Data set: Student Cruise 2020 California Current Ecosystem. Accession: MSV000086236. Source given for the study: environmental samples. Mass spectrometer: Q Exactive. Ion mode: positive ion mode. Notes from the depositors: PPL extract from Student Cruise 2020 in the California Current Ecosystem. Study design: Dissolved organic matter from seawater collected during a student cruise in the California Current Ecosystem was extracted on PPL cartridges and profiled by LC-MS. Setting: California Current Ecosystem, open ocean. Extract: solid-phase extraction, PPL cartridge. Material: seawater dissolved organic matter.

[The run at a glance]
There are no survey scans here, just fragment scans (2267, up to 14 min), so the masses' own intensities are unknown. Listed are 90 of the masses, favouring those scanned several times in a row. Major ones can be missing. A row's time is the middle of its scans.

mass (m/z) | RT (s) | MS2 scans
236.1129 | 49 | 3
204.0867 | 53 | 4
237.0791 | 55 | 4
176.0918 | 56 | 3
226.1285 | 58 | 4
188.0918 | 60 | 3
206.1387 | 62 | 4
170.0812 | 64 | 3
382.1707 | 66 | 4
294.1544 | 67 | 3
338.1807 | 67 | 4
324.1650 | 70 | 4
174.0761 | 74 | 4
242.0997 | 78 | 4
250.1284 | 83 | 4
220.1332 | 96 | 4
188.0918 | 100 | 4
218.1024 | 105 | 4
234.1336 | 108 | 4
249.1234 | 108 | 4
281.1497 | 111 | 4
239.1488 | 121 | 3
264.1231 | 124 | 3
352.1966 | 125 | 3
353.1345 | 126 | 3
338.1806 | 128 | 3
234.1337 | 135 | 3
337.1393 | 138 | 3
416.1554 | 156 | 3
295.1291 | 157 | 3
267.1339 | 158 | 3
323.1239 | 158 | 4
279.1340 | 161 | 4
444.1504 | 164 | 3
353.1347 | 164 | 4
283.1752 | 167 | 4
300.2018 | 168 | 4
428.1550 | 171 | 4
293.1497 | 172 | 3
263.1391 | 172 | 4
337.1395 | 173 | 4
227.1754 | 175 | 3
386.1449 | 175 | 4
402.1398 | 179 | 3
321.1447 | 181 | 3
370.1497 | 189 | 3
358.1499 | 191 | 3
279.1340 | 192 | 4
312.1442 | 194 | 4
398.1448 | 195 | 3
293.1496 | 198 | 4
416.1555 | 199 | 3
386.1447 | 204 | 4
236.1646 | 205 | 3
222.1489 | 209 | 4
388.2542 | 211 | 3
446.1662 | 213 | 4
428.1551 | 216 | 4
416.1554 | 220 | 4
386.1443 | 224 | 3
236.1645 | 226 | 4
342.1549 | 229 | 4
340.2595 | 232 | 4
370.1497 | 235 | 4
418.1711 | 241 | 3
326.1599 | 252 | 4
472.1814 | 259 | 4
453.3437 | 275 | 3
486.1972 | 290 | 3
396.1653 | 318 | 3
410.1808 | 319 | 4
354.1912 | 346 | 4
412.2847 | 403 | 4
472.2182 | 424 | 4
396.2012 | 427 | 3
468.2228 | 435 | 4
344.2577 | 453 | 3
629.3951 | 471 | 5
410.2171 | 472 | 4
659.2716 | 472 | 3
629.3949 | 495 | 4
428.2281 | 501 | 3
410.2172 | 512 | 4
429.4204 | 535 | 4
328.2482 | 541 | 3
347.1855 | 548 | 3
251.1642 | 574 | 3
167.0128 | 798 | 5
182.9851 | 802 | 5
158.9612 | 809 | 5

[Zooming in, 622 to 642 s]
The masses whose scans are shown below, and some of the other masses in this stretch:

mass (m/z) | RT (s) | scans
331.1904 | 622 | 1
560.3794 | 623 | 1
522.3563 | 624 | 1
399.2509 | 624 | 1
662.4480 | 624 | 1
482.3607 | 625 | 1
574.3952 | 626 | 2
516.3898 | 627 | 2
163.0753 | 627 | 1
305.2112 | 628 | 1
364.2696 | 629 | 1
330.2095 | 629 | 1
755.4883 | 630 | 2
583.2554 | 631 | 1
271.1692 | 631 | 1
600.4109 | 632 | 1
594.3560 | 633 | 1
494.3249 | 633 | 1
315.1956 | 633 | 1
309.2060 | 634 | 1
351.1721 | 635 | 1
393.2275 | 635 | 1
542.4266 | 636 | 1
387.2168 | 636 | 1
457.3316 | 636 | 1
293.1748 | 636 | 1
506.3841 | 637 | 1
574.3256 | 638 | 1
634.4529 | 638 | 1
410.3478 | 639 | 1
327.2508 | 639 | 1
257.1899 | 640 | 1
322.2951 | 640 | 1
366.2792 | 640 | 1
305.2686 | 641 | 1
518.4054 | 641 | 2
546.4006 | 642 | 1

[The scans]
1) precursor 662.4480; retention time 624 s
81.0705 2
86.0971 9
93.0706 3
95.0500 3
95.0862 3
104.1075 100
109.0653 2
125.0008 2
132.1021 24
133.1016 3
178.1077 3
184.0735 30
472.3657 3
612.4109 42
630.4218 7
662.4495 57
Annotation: Tentative composition C34H64NO11+. The call may need more than this one scan. Confidence 0.61.
Peak formulas, by exact mass: 630.4218 C33H60NO10+ | 662.4495 C34H64NO11+ (precursor)

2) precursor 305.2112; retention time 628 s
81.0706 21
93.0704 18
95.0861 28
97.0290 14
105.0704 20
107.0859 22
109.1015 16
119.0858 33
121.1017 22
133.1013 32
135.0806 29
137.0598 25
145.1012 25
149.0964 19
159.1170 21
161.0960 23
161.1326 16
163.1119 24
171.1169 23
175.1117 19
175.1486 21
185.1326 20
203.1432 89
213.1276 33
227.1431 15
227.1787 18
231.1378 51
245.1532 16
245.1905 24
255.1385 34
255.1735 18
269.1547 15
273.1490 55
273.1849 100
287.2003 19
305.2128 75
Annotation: Ion formula C19H29O3+; adduct and structure open. Confidence 1.00.
Peak formulas, by exact mass: 81.0706 C6H9+ | 93.0704 C7H9+ | 95.0861 C7H11+ | 97.0290 C5H5O2+ | 105.0704 C8H9+ | 107.0859 C8H11+ | 109.1015 C8H13+ | 119.0858 C9H11+ | 121.1017 C9H13+ | 133.1013 C10H13+ | 135.0806 C9H11O+ | 137.0598 C8H9O2+ | 145.1012 C11H13+ | 149.0964 C10H13O+ | 159.1170 C12H15+ | 161.0960 C11H13O+ | 161.1326 C12H17+ | 163.1119 C11H15O+ | 171.1169 C13H15+ | 175.1117 C12H15O+ | 175.1486 C13H19+ | 185.1326 C14H17+ | 203.1432 C14H19O+ | 227.1431 C16H19O+ | 245.1905 C17H25O+ | 273.1849 C18H25O2+ | 305.2128 C19H29O3+ (precursor)

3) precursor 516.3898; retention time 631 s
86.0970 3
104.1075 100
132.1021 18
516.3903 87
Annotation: [M+H]+ of C28H53NO7; a weak lead is LDGCC 18:1, CCCCCCCCC=CCCCCCCCC(=O)OCC(O)COC(OCC[N+](C)(C)C)C(=O)[O-] or something close to it. Confidence 0.63.
Peak formulas, by exact mass: 104.1075 C5H14NO+ | 132.1021 C6H14NO2+ | 516.3903 C28H54NO7+ (precursor)

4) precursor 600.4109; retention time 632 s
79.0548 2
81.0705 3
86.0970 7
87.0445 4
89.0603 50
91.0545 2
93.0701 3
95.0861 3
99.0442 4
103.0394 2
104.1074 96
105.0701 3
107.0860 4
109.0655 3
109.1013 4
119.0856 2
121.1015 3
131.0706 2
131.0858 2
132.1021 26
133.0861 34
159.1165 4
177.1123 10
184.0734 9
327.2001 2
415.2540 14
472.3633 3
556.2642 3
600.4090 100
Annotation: Candidate ion formulas, none certain: C32H58NO9+ 0.76. Fragments with one fitting formula: 133.0861 C6H13O3+, 132.1021 C6H14NO2+, 104.1074 C5H14NO+, 89.0603 C4H9O2+, 86.0970 C5H12N+.

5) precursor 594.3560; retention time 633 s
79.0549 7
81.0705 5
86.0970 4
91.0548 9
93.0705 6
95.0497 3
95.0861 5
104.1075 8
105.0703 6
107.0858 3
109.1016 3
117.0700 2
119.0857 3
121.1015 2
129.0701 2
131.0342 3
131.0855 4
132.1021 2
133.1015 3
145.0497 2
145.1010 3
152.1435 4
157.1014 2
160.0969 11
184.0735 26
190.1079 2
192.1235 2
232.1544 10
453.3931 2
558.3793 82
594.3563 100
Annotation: Fragments with one fitting formula: 105.0703 C8H9+, 104.1075 C5H14NO+, 95.0861 C7H11+, 93.0705 C7H9+, 91.0548 C7H7+, 86.0970 C5H12N+, 81.0705 C6H9+, 79.0549 C6H7+.

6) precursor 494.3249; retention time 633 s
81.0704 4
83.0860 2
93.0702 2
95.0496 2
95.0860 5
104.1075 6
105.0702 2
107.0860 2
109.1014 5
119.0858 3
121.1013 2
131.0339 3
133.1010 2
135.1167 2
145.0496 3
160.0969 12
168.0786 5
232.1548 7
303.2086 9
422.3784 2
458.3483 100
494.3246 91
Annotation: Fragments with one fitting formula: 109.1014 C8H13+, 104.1075 C5H14NO+, 95.0860 C7H11+.

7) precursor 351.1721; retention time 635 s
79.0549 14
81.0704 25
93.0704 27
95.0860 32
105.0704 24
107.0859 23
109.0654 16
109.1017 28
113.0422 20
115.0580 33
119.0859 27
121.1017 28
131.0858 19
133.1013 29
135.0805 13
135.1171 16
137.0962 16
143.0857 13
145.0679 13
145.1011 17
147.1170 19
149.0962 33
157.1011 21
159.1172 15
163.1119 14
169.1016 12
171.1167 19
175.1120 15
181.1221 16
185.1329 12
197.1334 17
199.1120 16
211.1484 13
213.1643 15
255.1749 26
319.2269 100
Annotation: Tentative composition C21H28KO2+. This ion alone may not settle the call. Confidence 0.59.
Peak formulas, by exact mass: 79.0549 C6H7+ | 81.0704 C6H9+ | 93.0704 C7H9+ | 95.0860 C7H11+ | 105.0704 C8H9+ | 107.0859 C8H11+ | 109.0654 C7H9O+ | 109.1017 C8H13+ | 119.0859 C9H11+ | 121.1017 C9H13+ | 131.0858 C10H11+ | 133.1013 C10H13+ | 135.0805 C9H11O+ | 135.1171 C10H15+ | 137.0962 C9H13O+ | 143.0857 C11H11+ | 145.1011 C11H13+ | 147.1170 C11H15+ | 149.0962 C10H13O+ | 157.1011 C12H13+ | 159.1172 C12H15+ | 163.1119 C11H15O+ | 169.1016 C13H13+ | 171.1167 C13H15+ | 175.1120 C12H15O+ | 181.1221 C11H17O2+ | 185.1329 C14H17+ | 197.1334 C15H17+ | 199.1120 C14H15O+ | 211.1484 C16H19+ | 213.1643 C16H21+ | 255.1749 C18H23O+

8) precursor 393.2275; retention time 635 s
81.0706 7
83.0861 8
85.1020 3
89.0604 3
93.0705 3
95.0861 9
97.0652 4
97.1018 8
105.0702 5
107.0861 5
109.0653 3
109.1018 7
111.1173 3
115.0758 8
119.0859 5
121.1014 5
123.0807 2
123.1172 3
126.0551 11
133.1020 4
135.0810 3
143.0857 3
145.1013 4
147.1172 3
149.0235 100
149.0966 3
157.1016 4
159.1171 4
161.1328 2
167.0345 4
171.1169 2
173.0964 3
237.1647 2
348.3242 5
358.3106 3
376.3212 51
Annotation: Likely formula C22H32O6 ([M+H]+, ion C22H33O6+). Confidence 0.98.
Peak formulas, by exact mass: 81.0706 C6H9+ | 83.0861 C6H11+ | 95.0861 C7H11+ | 97.1018 C7H13+ | 105.0702 C8H9+ | 107.0861 C8H11+ | 109.1018 C8H13+ | 115.0758 C6H11O2+ | 119.0859 C9H11+ | 121.1014 C9H13+ | 133.1020 C10H13+ | 149.0235 C8H5O3+

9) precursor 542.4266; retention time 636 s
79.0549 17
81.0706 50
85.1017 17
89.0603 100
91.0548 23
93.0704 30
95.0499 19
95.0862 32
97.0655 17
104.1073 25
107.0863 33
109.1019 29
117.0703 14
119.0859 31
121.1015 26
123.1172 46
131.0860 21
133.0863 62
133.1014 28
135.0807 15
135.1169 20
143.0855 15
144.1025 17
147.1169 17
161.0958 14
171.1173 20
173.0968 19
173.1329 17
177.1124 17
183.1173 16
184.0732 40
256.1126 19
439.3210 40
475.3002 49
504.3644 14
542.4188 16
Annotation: Fragments with one fitting formula: 173.1329 C13H17+, 171.1173 C13H15+, 144.1025 C7H14NO2+, 135.1169 C10H15+, 135.0807 C9H11O+, 133.1014 C10H13+, 133.0863 C6H13O3+, 131.0860 C10H11+, 123.1172 C9H15+, 121.1015 C9H13+, 119.0859 C9H11+, 117.0703 C9H9+, 109.1019 C8H13+, 107.0863 C8H11+, 104.1073 C5H14NO+, 97.0655 C6H9O+, 95.0862 C7H11+, 95.0499 C6H7O+, 93.0704 C7H9+, 91.0548 C7H7+, 89.0603 C4H9O2+, 85.1017 C6H13+, 81.0706 C6H9+, 79.0549 C6H7+.

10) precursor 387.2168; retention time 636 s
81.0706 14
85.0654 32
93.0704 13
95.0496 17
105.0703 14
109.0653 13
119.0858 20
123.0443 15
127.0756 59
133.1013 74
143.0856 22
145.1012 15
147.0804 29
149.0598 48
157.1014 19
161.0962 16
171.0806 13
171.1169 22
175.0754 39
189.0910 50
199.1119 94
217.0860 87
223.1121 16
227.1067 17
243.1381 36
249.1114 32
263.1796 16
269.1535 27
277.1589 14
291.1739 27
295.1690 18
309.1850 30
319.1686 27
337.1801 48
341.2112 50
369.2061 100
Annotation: Ion formula C23H31O5+; adduct and structure open. Confidence 1.00.
Peak formulas, by exact mass: 81.0706 C6H9+ | 85.0654 C5H9O+ | 93.0704 C7H9+ | 95.0496 C6H7O+ | 105.0703 C8H9+ | 109.0653 C7H9O+ | 119.0858 C9H11+ | 123.0443 C7H7O2+ | 127.0756 C7H11O2+ | 133.1013 C10H13+ | 143.0856 C11H11+ | 145.1012 C11H13+ | 147.0804 C10H11O+ | 149.0598 C9H9O2+ | 157.1014 C12H13+ | 161.0962 C11H13O+ | 171.0806 C12H11O+ | 171.1169 C13H15+ | 175.0754 C11H11O2+ | 189.0910 C12H13O2+ | 199.1119 C14H15O+ | 217.0860 C13H13O3+ | 223.1121 C16H15O+ | 227.1067 C15H15O2+ | 243.1381 C16H19O2+ | 263.1796 C20H23+ | 277.1589 C20H21O+ | 337.1801 C22H25O3+

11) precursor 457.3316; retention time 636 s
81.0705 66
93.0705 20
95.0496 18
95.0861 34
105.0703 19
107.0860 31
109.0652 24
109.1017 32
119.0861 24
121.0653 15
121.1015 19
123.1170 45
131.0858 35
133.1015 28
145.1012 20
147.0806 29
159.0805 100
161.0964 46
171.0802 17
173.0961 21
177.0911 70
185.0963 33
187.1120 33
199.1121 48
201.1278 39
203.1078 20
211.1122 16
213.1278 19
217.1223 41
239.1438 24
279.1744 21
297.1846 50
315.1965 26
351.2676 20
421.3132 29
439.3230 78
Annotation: Ion formula C29H45O4+; adduct and structure open. Confidence 1.00.
Peak formulas, by exact mass: 81.0705 C6H9+ | 93.0705 C7H9+ | 95.0496 C6H7O+ | 95.0861 C7H11+ | 105.0703 C8H9+ | 107.0860 C8H11+ | 109.0652 C7H9O+ | 109.1017 C8H13+ | 119.0861 C9H11+ | 121.0653 C8H9O+ | 121.1015 C9H13+ | 123.1170 C9H15+ | 131.0858 C10H11+ | 133.1015 C10H13+ | 145.1012 C11H13+ | 147.0806 C10H11O+ | 159.0805 C11H11O+ | 161.0964 C11H13O+ | 171.0802 C12H11O+ | 173.0961 C12H13O+ | 177.0911 C11H13O2+ | 185.0963 C13H13O+ | 187.1120 C13H15O+ | 199.1121 C14H15O+ | 201.1278 C14H17O+ | 203.1078 C13H15O2+ | 211.1122 C15H15O+ | 213.1278 C15H17O+ | 217.1223 C14H17O2+ | 239.1438 C17H19O+ | 315.1965 C20H27O3+ | 439.3230 C29H43O3+

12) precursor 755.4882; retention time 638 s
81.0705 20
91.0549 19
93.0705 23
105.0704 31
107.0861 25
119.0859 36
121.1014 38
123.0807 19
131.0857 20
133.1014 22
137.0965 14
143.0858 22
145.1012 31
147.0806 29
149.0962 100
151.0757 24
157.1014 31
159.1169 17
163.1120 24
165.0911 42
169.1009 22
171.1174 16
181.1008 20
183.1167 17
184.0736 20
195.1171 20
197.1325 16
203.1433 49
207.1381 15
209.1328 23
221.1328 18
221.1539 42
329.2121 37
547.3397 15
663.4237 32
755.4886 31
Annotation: Fragments with one fitting formula: 171.1174 C13H15+, 163.1120 C11H15O+, 157.1014 C12H13+, 149.0962 C10H13O+, 147.0806 C10H11O+, 143.0858 C11H11+, 137.0965 C9H13O+, 133.1014 C10H13+, 131.0857 C10H11+, 123.0807 C8H11O+, 121.1014 C9H13+, 119.0859 C9H11+, 107.0861 C8H11+, 105.0704 C8H9+, 93.0705 C7H9+, 91.0549 C7H7+, 81.0705 C6H9+.

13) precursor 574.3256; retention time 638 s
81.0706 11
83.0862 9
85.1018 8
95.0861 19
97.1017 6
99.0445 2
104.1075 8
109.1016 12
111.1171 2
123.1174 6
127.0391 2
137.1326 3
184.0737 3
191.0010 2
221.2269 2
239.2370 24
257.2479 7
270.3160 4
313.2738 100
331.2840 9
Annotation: Ion formula C25H52NO11S+; adduct and structure open.

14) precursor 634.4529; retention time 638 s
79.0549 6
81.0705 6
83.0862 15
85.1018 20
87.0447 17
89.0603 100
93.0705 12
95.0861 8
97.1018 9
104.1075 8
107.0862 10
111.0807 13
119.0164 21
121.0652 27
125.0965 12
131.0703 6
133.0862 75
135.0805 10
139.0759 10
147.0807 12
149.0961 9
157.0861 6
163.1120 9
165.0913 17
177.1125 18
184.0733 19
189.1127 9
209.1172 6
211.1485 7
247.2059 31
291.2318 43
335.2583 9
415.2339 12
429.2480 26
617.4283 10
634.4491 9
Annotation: Tentatively Nonoxynol-9, CCCCCCCCCc1ccc(OCCOCCOCCOCCOCCOCCOCCOCCOCCO)cc1 (C33H60O10, [M+NH4]+). Confidence 0.50.
Peak formulas, by exact mass: 79.0549 C6H7+ | 81.0705 C6H9+ | 83.0862 C6H11+ | 85.1018 C6H13+ | 87.0447 C4H7O2+ | 89.0603 C4H9O2+ | 93.0705 C7H9+ | 95.0861 C7H11+ | 97.1018 C7H13+ | 107.0862 C8H11+ | 111.0807 C7H11O+ | 121.0652 C8H9O+ | 125.0965 C8H13O+ | 131.0703 C6H11O3+ | 133.0862 C6H13O3+ | 135.0805 C9H11O+ | 139.0759 C8H11O2+ | 147.0807 C10H11O+ | 149.0961 C10H13O+ | 157.0861 C8H13O3+ | 163.1120 C11H15O+ | 165.0913 C10H13O2+ | 177.1125 C8H17O4+ | 189.1127 C9H17O4+ | 209.1172 C12H17O3+ | 211.1485 C16H19+ | 247.2059 C17H27O+ | 335.2583 C21H35O3+ | 617.4283 C33H61O10+ | 634.4491 C33H64NO10+ (precursor)
Possible structures for C33H60O10 [M+NH4]+ (probability): Nonoxynol-9, CCCCCCCCCc1ccc(OCCOCCOCCOCCOCCOCCOCCOCCOCCO)cc1, p=0.50 | CCCCCCC(C)(C)c1ccc(OCCOCCOCCOCCOCCOCCOCCOCCOCCO)cc1, p=0.08 | CCC(C)CC(C)(CC)c1ccc(OCCOCCOCCOCCOCCOCCOCCOCCOCCO)cc1, p=0.06 | CCC(C)CCC(CC)c1ccc(OCCOCCOCCOCCOCCOCCOCCOCCOCCO)cc1, p=0.06 | none of these, p=0.30

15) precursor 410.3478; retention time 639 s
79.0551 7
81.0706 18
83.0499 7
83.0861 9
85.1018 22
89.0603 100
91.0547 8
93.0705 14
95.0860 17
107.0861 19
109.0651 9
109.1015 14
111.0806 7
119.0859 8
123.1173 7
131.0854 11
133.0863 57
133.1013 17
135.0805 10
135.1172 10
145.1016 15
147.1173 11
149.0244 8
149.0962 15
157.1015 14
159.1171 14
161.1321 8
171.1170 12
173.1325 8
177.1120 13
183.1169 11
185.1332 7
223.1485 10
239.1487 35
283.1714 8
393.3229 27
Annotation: [M+NH4]+ of C21H44O6; a weak lead is 2-[2-[2-[2-(2-undecoxyethoxy)ethoxy]ethoxy]ethoxy]ethanol, CCCCCCCCCCCOCCOCCOCCOCCOCCO or something close to it. Confidence 0.51. Class: Organooxygen compounds. A better scan would help confirm this.
Peak formulas, by exact mass: 79.0551 C6H7+ | 81.0706 C6H9+ | 83.0499 C5H7O+ | 83.0861 C6H11+ | 85.1018 C6H13+ | 91.0547 C7H7+ | 93.0705 C7H9+ | 95.0860 C7H11+ | 107.0861 C8H11+ | 109.0651 C7H9O+ | 109.1015 C8H13+ | 111.0806 C7H11O+ | 119.0859 C9H11+ | 123.1173 C9H15+ | 131.0854 C10H11+ | 133.1013 C10H13+ | 135.0805 C9H11O+ | 135.1172 C10H15+ | 145.1016 C11H13+ | 147.1173 C11H15+ | 149.0962 C10H13O+ | 157.1015 C12H13+ | 159.1171 C12H15+ | 161.1321 C12H17+ | 171.1170 C13H15+ | 173.1325 C13H17+ | 185.1332 C14H17+ | 393.3229 C21H45O6+
Possible structures for C21H44O6 [M+NH4]+ (probability): 2-[2-[2-[2-(2-undecoxyethoxy)ethoxy]ethoxy]ethoxy]ethanol, CCCCCCCCCCCOCCOCCOCCOCCOCCO, p=0.37 | none of these, p=0.63

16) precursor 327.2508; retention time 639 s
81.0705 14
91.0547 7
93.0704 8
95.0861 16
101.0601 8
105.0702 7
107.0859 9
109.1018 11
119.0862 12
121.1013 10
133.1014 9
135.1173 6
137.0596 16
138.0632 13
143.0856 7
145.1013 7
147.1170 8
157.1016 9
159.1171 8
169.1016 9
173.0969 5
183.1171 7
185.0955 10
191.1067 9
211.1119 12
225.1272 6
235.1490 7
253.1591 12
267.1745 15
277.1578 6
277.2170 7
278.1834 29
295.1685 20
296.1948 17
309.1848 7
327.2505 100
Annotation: Ion formula C17H36NaO4+; adduct and structure open. This ion alone may not settle the call.

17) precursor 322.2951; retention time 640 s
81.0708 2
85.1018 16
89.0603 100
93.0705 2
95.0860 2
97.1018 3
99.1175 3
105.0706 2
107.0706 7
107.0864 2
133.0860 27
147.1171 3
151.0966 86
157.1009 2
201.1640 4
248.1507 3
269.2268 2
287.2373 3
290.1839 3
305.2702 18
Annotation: [M+NH4]+ of C17H36O4; a weak lead is 2-[2-(2-undecoxyethoxy)ethoxy]ethanol, CCCCCCCCCCCOCCOCCOCCO or something close to it. Confidence 0.68.
Peak formulas, by exact mass: 85.1018 C6H13+ | 107.0706 C4H11O3+ | 151.0966 C6H15O4+ | 305.2702 C17H37O4+

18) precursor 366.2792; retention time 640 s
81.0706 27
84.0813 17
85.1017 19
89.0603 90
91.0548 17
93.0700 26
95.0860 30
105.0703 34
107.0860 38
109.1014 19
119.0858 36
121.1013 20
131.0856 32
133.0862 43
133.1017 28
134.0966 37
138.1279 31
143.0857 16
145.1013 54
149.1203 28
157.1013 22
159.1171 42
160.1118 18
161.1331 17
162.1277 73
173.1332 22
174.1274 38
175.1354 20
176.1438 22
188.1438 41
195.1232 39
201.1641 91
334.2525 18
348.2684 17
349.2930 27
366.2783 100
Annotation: Fragments with one fitting formula: 173.1332 C13H17+, 161.1331 C12H17+, 159.1171 C12H15+, 157.1013 C12H13+, 145.1013 C11H13+, 143.0857 C11H11+, 138.1279 C9H16N+, 134.0966 C9H12N+, 133.1017 C10H13+, 133.0862 C6H13O3+, 131.0856 C10H11+, 121.1013 C9H13+, 119.0858 C9H11+, 109.1014 C8H13+, 107.0860 C8H11+, 105.0703 C8H9+, 95.0860 C7H11+, 93.0700 C7H9+, 91.0548 C7H7+, 89.0603 C4H9O2+, 85.1017 C6H13+, 84.0813 C5H10N+, 81.0706 C6H9+.

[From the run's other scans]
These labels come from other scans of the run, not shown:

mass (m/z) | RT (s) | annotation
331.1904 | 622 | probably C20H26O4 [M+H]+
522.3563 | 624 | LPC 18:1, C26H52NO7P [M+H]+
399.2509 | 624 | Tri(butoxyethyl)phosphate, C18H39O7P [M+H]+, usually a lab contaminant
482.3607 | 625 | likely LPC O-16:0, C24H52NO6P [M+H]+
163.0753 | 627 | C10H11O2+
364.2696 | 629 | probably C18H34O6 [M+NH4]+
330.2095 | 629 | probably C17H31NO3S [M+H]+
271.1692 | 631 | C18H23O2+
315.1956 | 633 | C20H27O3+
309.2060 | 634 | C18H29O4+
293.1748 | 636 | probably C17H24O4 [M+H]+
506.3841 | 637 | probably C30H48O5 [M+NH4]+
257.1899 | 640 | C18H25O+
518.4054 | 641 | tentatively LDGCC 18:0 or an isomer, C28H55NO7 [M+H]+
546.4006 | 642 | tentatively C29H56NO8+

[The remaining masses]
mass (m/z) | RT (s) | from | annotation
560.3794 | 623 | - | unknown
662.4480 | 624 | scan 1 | tentatively C34H64NO11+
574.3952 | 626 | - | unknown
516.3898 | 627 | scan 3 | tentatively LDGCC 18:1 or an isomer, C28H53NO7 [M+H]+
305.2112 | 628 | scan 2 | C19H29O3+
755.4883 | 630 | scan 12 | unknown
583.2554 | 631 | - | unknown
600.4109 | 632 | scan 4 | unknown
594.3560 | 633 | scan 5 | unknown
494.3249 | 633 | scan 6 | unknown
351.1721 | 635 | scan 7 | tentatively C21H28KO2+
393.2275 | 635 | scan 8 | probably C22H32O6 [M+H]+
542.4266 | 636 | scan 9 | unknown
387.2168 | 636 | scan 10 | C23H31O5+
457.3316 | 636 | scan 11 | C29H45O4+
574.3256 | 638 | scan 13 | probably C25H52NO11S+
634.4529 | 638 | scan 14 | tentatively Nonoxynol-9, C33H60O10 [M+NH4]+, usually a lab contaminant
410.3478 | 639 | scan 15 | tentatively 2-[2-[2-[2-(2-undecoxyethoxy)ethoxy]ethoxy]ethoxy]ethanol or an isomer, C21H44O6 [M+NH4]+, usually a lab contaminant
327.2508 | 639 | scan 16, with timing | probably [M+Na]+ of the molecule that gives 322.2951 (tentatively 2-[2-(2-undecoxyethoxy)ethoxy]ethanol or an isomer), usually a lab contaminant
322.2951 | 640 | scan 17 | tentatively 2-[2-(2-undecoxyethoxy)ethoxy]ethanol or an isomer, C17H36O4 [M+NH4]+, usually a lab contaminant
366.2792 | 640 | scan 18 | unknown
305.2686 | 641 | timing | probably [M+H]+ of the molecule that gives 322.2951 (tentatively 2-[2-(2-undecoxyethoxy)ethoxy]ethanol or an isomer), usually a lab contaminant

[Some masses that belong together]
- At 640 s, 3 masses probably come from one molecule, tentatively 2-[2-(2-undecoxyethoxy)ethoxy]ethanol or an isomer (C17H36O4), usually a lab contaminant: 322.2951 [M+NH4]+, 305.2686 [M+H]+ and 327.2508 [M+Na]+.